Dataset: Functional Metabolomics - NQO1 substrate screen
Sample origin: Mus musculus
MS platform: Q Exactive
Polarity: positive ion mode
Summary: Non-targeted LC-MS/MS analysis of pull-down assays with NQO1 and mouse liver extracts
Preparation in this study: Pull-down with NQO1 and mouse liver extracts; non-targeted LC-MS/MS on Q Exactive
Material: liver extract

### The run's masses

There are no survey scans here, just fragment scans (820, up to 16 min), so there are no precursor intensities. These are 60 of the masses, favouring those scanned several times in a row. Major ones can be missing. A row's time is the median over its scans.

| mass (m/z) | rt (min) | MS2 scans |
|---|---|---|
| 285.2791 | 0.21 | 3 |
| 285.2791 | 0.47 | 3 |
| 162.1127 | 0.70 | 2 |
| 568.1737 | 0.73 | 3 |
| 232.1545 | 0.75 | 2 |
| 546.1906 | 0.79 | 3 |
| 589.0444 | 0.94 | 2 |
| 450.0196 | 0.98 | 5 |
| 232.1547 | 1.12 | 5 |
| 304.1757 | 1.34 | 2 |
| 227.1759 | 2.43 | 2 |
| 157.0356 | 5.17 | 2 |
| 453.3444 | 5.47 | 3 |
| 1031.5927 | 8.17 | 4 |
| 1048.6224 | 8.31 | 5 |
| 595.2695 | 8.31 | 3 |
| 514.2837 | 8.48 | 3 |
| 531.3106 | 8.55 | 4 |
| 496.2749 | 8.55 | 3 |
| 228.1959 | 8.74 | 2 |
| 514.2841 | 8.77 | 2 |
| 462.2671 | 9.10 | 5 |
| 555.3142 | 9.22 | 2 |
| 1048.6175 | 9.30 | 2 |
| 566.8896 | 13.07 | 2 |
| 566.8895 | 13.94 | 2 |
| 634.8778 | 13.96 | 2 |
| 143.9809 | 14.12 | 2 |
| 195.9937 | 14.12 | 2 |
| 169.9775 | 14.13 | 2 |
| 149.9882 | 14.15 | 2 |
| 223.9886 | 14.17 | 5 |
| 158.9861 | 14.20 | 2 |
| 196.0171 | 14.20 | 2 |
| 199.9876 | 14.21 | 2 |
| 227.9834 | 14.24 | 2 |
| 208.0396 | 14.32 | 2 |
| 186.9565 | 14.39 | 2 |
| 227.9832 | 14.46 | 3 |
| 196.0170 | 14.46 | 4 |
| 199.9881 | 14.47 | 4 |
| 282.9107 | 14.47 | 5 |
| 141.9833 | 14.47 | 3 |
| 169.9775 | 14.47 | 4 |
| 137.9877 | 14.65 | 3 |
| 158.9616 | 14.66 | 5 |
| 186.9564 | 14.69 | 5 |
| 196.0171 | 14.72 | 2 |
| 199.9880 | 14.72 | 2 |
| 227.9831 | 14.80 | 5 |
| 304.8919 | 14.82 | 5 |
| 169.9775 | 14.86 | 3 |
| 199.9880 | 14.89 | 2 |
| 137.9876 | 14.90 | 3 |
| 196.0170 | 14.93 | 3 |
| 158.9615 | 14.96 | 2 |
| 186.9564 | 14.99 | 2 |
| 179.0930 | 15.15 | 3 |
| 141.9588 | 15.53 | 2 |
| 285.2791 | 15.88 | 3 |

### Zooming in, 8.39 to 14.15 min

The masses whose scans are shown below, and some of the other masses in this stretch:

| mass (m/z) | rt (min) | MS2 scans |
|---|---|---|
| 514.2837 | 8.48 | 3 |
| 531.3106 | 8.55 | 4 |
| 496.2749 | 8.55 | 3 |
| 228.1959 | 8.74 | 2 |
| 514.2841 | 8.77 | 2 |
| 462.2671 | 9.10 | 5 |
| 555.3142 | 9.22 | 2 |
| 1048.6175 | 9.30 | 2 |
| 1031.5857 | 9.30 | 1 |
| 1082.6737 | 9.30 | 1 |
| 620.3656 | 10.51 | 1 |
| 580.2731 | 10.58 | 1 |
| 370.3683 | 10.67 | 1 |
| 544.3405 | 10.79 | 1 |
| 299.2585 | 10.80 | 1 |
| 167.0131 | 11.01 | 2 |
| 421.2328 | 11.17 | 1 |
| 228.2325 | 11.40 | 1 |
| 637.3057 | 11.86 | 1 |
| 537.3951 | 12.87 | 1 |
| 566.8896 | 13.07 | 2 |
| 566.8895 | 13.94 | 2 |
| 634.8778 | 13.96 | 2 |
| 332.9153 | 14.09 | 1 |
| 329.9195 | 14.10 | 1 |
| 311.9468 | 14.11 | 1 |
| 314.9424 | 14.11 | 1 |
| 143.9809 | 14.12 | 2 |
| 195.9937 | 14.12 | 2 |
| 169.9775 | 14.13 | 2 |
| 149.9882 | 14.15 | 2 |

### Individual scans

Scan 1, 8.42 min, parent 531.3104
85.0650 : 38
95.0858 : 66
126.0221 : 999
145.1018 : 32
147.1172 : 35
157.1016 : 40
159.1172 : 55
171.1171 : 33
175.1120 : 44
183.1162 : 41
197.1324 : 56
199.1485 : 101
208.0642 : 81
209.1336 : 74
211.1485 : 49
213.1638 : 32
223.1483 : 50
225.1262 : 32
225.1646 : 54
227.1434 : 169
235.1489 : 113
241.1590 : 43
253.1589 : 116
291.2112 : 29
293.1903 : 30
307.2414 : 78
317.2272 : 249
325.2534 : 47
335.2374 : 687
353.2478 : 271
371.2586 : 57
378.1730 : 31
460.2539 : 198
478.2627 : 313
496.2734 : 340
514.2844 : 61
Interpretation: Tentative composition C26H47N2O7S+. Likely class: Steroids and steroid derivatives.
Annotated peaks: m/z 514.2844 C26H44NO7S+ loss of NH3 | m/z 496.2734 C26H42NO6S+ loss of H2O + NH3 | m/z 478.2627 C26H40NO5S+ loss of 2 H2O + NH3 | m/z 460.2539 C26H38NO4S+ | m/z 371.2586 C24H35O3+ | m/z 325.2534 C23H33O+ | m/z 241.1590 C17H21O+ | m/z 235.1489 C18H19+ | m/z 227.1434 C16H19O+ | m/z 225.1646 C17H21+ | m/z 211.1485 C16H19+ | m/z 209.1336 C16H17+ | m/z 208.0642 C7H14NO4S+ | m/z 199.1485 C15H19+ | m/z 197.1324 C15H17+ | m/z 183.1162 C14H15+ | m/z 175.1120 C12H15O+ | m/z 159.1172 C12H15+ | m/z 126.0221 C2H8NO3S+ | m/z 95.0858 C7H11+
Chance of each structure for C26H43NO7S [M+NH4]+: CC(CCC(=O)NCCS(=O)(=O)O)C1CCC2C3C(=O)C(O)C4CC(O)CCC4(C)C3CCC12C (in silico): 14% | something else: 86%

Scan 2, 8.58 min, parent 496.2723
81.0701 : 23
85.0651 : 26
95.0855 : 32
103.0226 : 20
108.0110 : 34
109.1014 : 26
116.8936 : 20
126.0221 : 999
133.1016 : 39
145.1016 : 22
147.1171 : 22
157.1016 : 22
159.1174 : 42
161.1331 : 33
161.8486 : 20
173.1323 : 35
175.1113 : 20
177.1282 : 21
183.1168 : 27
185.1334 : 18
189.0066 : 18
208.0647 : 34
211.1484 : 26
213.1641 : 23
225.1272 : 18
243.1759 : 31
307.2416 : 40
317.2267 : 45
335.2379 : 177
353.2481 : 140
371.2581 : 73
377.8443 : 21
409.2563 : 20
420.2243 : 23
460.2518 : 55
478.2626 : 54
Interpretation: C26H42NO6S+; most likely C26H41NO6S as [M+H]+. No structure assigned.
Annotated peaks: m/z 478.2626 C26H40NO5S+ loss of H2O | m/z 460.2518 C26H38NO4S+ loss of 2 H2O | m/z 371.2581 C24H35O3+ | m/z 353.2481 C24H33O2+ | m/z 335.2379 C24H31O+ | m/z 317.2267 C24H29+ | m/z 159.1174 C12H15+ | m/z 126.0221 C2H8NO3S+

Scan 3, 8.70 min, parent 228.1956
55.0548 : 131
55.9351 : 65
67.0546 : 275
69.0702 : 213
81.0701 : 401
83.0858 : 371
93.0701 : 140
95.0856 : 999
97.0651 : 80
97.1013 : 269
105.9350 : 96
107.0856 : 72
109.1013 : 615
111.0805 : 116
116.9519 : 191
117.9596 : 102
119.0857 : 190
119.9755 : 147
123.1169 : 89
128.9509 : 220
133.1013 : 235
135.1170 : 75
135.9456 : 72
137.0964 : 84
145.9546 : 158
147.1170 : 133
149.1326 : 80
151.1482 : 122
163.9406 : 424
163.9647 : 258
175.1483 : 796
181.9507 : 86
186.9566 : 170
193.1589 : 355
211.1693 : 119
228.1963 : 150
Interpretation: The ion is C13H26NO2+.
Annotated peaks: m/z 228.1963 C13H26NO2+ precursor | m/z 211.1693 C13H23O2+ loss of NH3 | m/z 193.1589 C13H21O+ loss of H2O + NH3 | m/z 175.1483 C13H19+ loss of 2 H2O + NH3 | m/z 151.1482 C11H19+ loss of C2H7NO2 | m/z 149.1326 C11H17+ | m/z 147.1170 C11H15+ | m/z 135.1170 C10H15+ | m/z 133.1013 C10H13+ | m/z 123.1169 C9H15+ | m/z 119.0857 C9H11+ | m/z 111.0805 C7H11O+ | m/z 109.1013 C8H13+ | m/z 107.0856 C8H11+ | m/z 97.1013 C7H13+ | m/z 97.0651 C6H9O+ | m/z 95.0856 C7H11+ | m/z 93.0701 C7H9+ | m/z 83.0858 C6H11+ | m/z 81.0701 C6H9+ | m/z 69.0702 C5H9+ | m/z 67.0546 C5H7+ | m/z 55.0548 C4H7+

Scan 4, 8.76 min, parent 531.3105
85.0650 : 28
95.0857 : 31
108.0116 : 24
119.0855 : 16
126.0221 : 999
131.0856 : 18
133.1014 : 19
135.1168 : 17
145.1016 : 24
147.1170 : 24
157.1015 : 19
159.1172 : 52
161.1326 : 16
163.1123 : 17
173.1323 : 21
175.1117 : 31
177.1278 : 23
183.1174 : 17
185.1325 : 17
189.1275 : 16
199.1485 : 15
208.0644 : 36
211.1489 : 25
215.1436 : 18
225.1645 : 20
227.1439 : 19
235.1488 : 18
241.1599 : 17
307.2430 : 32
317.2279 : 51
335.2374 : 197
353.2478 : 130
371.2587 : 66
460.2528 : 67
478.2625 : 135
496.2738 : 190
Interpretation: Level 3: related to the [M+NH4]+ ion of taurohyocholic acid, CC(CCC(=O)NCCS(=O)(=O)O)C1CCC2C3C(O)C(O)C4CC(O)CCC4(C)C3CCC12C, with -H2 (-2.0157 Da). Likely C26H43NO7S, observed as [M+NH4]+. The scaffold is a hypothesis.
Annotated peaks: m/z 317.2279 C24H29+ | m/z 235.1488 C18H19+ | m/z 227.1439 C16H19O+ | m/z 225.1645 C17H21+ | m/z 211.1489 C16H19+ | m/z 208.0644 C7H14NO4S+ | m/z 199.1485 C15H19+ | m/z 189.1275 C13H17O+ | m/z 185.1325 C14H17+ | m/z 183.1174 C14H15+ | m/z 177.1278 C12H17O+ | m/z 175.1117 C12H15O+ | m/z 173.1323 C13H17+ | m/z 163.1123 C11H15O+ | m/z 161.1326 C12H17+ | m/z 159.1172 C12H15+ | m/z 157.1015 C12H13+ | m/z 147.1170 C11H15+ | m/z 145.1016 C11H13+ | m/z 135.1168 C10H15+ | m/z 133.1014 C10H13+ | m/z 131.0856 C10H11+ | m/z 126.0221 C2H8NO3S+ | m/z 119.0855 C9H11+ | m/z 108.0116 C2H6NO2S+ | m/z 95.0857 C7H11+ | m/z 85.0650 C5H9O+

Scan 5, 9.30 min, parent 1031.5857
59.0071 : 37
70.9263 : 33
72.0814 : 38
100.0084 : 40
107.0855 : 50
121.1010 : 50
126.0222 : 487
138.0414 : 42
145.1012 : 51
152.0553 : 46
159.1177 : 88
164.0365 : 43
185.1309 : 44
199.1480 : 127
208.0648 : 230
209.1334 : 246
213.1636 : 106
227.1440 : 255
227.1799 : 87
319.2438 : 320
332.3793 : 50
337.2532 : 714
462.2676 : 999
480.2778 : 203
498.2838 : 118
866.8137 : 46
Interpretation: The ion is C52H91N2O14S2+.
Annotated peaks: m/z 462.2676 C26H40NO4S+ | m/z 227.1799 C17H23+ | m/z 227.1440 C16H19O+ | m/z 213.1636 C16H21+ | m/z 209.1334 C16H17+ | m/z 208.0648 C7H14NO4S+ | m/z 199.1480 C15H19+ | m/z 159.1177 C12H15+ | m/z 152.0553 C4H10NO5+ | m/z 145.1012 C11H13+ | m/z 138.0414 C4H12NS2+ | m/z 126.0222 C2H8NO3S+ | m/z 121.1010 C9H13+ | m/z 107.0855 C8H11+

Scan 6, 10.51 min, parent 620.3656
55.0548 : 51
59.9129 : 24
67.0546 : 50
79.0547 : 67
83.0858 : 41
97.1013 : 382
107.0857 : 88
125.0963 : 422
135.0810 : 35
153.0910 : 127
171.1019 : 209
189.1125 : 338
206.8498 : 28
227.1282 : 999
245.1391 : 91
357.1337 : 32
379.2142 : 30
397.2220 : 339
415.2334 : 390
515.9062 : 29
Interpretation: Tentative composition C30H54NO12+.
Annotated peaks: m/z 415.2334 C21H35O8+ | m/z 397.2220 C21H33O7+ | m/z 245.1391 C12H21O5+ | m/z 227.1282 C12H19O4+ | m/z 189.1125 C9H17O4+ | m/z 171.1019 C9H15O3+ | m/z 153.0910 C9H13O2+ | m/z 125.0963 C8H13O+ | m/z 107.0857 C8H11+ | m/z 97.1013 C7H13+ | m/z 83.0858 C6H11+ | m/z 79.0547 C6H7+ | m/z 67.0546 C5H7+ | m/z 55.0548 C4H7+

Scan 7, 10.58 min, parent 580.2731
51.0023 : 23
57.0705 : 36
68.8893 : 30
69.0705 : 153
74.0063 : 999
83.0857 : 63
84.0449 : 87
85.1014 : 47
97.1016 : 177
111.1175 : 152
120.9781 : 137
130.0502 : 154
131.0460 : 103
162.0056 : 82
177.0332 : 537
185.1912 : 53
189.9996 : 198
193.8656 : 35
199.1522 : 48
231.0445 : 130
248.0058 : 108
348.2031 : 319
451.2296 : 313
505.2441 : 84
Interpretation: C25H46N3O8S2+; most likely C25H45N3O8S2 as [M+H]+. No structure assigned.
Annotated peaks: m/z 451.2296 C20H39N2O5S2+ | m/z 248.0058 C8H10NO4S2+ | m/z 199.1522 C12H23S+ | m/z 189.9996 C6H8NO2S2+ | m/z 185.1912 C12H25O+ | m/z 131.0460 C4H7N2O3+ | m/z 130.0502 C5H8NO3+ | m/z 120.9781 C3H5OS2+ | m/z 111.1175 C8H15+ | m/z 97.1016 C7H13+ | m/z 85.1014 C6H13+ | m/z 84.0449 C4H6NO+ | m/z 83.0857 C6H11+ | m/z 74.0063 C2H4NS+ | m/z 69.0705 C5H9+
Chance of each structure for C25H45N3O8S2 [M+H]+: CCCCCCCCCCCCOC(=O)CCSSCC(NC(=O)CCC(N)C(=O)O)C(=O)NCC(=O)O (in silico): 19% | something else: 81%

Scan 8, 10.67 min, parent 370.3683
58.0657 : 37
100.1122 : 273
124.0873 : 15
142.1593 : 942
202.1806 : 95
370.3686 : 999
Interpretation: C23H48NO2+; most likely C23H47NO2 as [M+H]+. No structure assigned. Likely class: Fatty Acyls.
Annotated peaks: m/z 370.3686 C23H48NO2+ precursor | m/z 202.1806 C11H24NO2+ | m/z 142.1593 C9H20N+ | m/z 100.1122 C6H14N+
Chance of each structure for C23H47NO2 [M+H]+: CCCCCCCCCCCCOC(=O)CCN(CCCC)CCCC (in silico): 15% | something else: 85%

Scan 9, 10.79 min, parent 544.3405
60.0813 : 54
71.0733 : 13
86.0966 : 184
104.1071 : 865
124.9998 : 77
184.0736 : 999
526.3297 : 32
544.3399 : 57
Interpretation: Lipid: LPC 20:4 (C28H50NO7P, [M+H]+). The chain is known only by its carbons and double bonds.
Annotated peaks: m/z 544.3399 C28H51NO7P+ precursor | m/z 184.0736 C5H15NO4P+ | m/z 124.9998 C2H6O4P+ | m/z 104.1071 C5H14NO+ | m/z 86.0966 C5H12N+ | m/z 60.0813 C3H10N+

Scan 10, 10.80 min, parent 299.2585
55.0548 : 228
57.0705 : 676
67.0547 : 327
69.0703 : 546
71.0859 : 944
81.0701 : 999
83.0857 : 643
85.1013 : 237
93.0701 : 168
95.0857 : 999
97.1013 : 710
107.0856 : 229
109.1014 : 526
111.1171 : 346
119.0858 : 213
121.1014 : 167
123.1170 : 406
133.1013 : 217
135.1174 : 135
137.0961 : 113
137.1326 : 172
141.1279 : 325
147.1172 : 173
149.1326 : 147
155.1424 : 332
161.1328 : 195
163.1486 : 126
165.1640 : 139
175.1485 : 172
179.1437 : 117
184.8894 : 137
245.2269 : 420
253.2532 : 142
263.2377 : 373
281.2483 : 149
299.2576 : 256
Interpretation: The ion is C18H35O3+.
Annotated peaks: m/z 299.2576 C18H35O3+ precursor | m/z 281.2483 C18H33O2+ loss of H2O | m/z 263.2377 C18H31O+ loss of 2 H2O | m/z 253.2532 C17H33O+ loss of CH2O2 | m/z 245.2269 C18H29+ loss of 3 H2O | m/z 165.1640 C12H21+ | m/z 163.1486 C12H19+ | m/z 161.1328 C12H17+ | m/z 155.1424 C10H19O+ | m/z 149.1326 C11H17+ | m/z 147.1172 C11H15+ | m/z 141.1279 C9H17O+ | m/z 137.1326 C10H17+ | m/z 137.0961 C9H13O+ | m/z 135.1174 C10H15+ | m/z 133.1013 C10H13+ | m/z 123.1170 C9H15+ | m/z 121.1014 C9H13+ | m/z 119.0858 C9H11+ | m/z 111.1171 C8H15+ | m/z 109.1014 C8H13+ | m/z 107.0856 C8H11+ | m/z 97.1013 C7H13+ | m/z 95.0857 C7H11+ | m/z 93.0701 C7H9+ | m/z 85.1013 C6H13+ | m/z 83.0857 C6H11+ | m/z 81.0701 C6H9+ | m/z 71.0859 C5H11+ | m/z 69.0703 C5H9+ | m/z 67.0547 C5H7+ | m/z 57.0705 C4H9+ | m/z 55.0548 C4H7+

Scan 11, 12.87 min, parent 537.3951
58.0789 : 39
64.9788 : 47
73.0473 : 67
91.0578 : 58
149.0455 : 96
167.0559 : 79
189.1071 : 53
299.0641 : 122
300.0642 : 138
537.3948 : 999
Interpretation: Reads as siloxane background ion.

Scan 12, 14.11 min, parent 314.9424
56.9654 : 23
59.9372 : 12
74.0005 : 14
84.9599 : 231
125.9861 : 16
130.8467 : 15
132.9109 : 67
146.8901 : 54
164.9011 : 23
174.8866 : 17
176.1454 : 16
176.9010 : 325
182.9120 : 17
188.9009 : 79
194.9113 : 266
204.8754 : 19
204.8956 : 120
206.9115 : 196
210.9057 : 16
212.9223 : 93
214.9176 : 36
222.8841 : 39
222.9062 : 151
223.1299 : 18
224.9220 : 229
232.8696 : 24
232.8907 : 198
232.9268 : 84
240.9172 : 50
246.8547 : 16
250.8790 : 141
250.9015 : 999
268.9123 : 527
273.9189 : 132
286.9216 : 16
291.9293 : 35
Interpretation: Reads as inorganic or metal-containing ion.

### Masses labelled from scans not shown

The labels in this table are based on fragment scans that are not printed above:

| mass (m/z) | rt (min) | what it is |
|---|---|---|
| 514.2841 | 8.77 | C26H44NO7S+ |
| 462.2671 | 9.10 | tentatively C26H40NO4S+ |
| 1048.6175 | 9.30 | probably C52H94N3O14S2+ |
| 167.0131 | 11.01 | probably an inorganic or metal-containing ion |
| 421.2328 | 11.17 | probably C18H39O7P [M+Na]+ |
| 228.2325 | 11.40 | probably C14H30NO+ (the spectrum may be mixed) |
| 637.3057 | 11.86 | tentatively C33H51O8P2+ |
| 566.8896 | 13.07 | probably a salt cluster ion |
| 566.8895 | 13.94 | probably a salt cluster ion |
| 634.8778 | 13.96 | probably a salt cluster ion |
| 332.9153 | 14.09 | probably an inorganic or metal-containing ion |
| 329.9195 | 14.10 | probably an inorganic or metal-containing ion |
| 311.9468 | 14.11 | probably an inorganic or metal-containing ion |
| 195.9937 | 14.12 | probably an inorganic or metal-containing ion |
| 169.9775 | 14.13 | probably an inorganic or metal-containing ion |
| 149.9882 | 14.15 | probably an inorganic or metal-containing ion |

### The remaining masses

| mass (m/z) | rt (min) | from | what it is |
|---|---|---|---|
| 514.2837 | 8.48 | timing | probably [M+H]+ of the molecule that gives 531.3106 (C26H43NO7S) |
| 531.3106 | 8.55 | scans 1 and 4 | probably C26H43NO7S [M+NH4]+ |
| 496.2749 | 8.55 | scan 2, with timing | probably [M+H-H2O]+ of the molecule that gives 531.3106 (C26H43NO7S) |
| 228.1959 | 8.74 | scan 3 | C13H26NO2+ |
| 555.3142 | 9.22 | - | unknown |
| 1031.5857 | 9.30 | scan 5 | C52H91N2O14S2+ |
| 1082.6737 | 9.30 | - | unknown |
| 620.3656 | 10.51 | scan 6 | tentatively C30H54NO12+ |
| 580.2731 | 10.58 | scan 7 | probably C25H45N3O8S2 [M+H]+ |
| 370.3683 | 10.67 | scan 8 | probably C23H47NO2 [M+H]+ |
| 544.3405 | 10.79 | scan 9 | LPC 20:4, C28H50NO7P [M+H]+ |
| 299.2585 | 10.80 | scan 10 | C18H35O3+ |
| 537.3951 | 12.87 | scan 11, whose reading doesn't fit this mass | unknown |
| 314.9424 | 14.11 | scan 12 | probably an inorganic or metal-containing ion |
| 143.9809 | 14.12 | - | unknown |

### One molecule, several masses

- At 8.55 min, 3 masses probably come from one molecule, C26H43NO7S: 531.3106 [M+NH4]+, 514.2837 [M+H]+ and 496.2749 [M+H-H2O]+.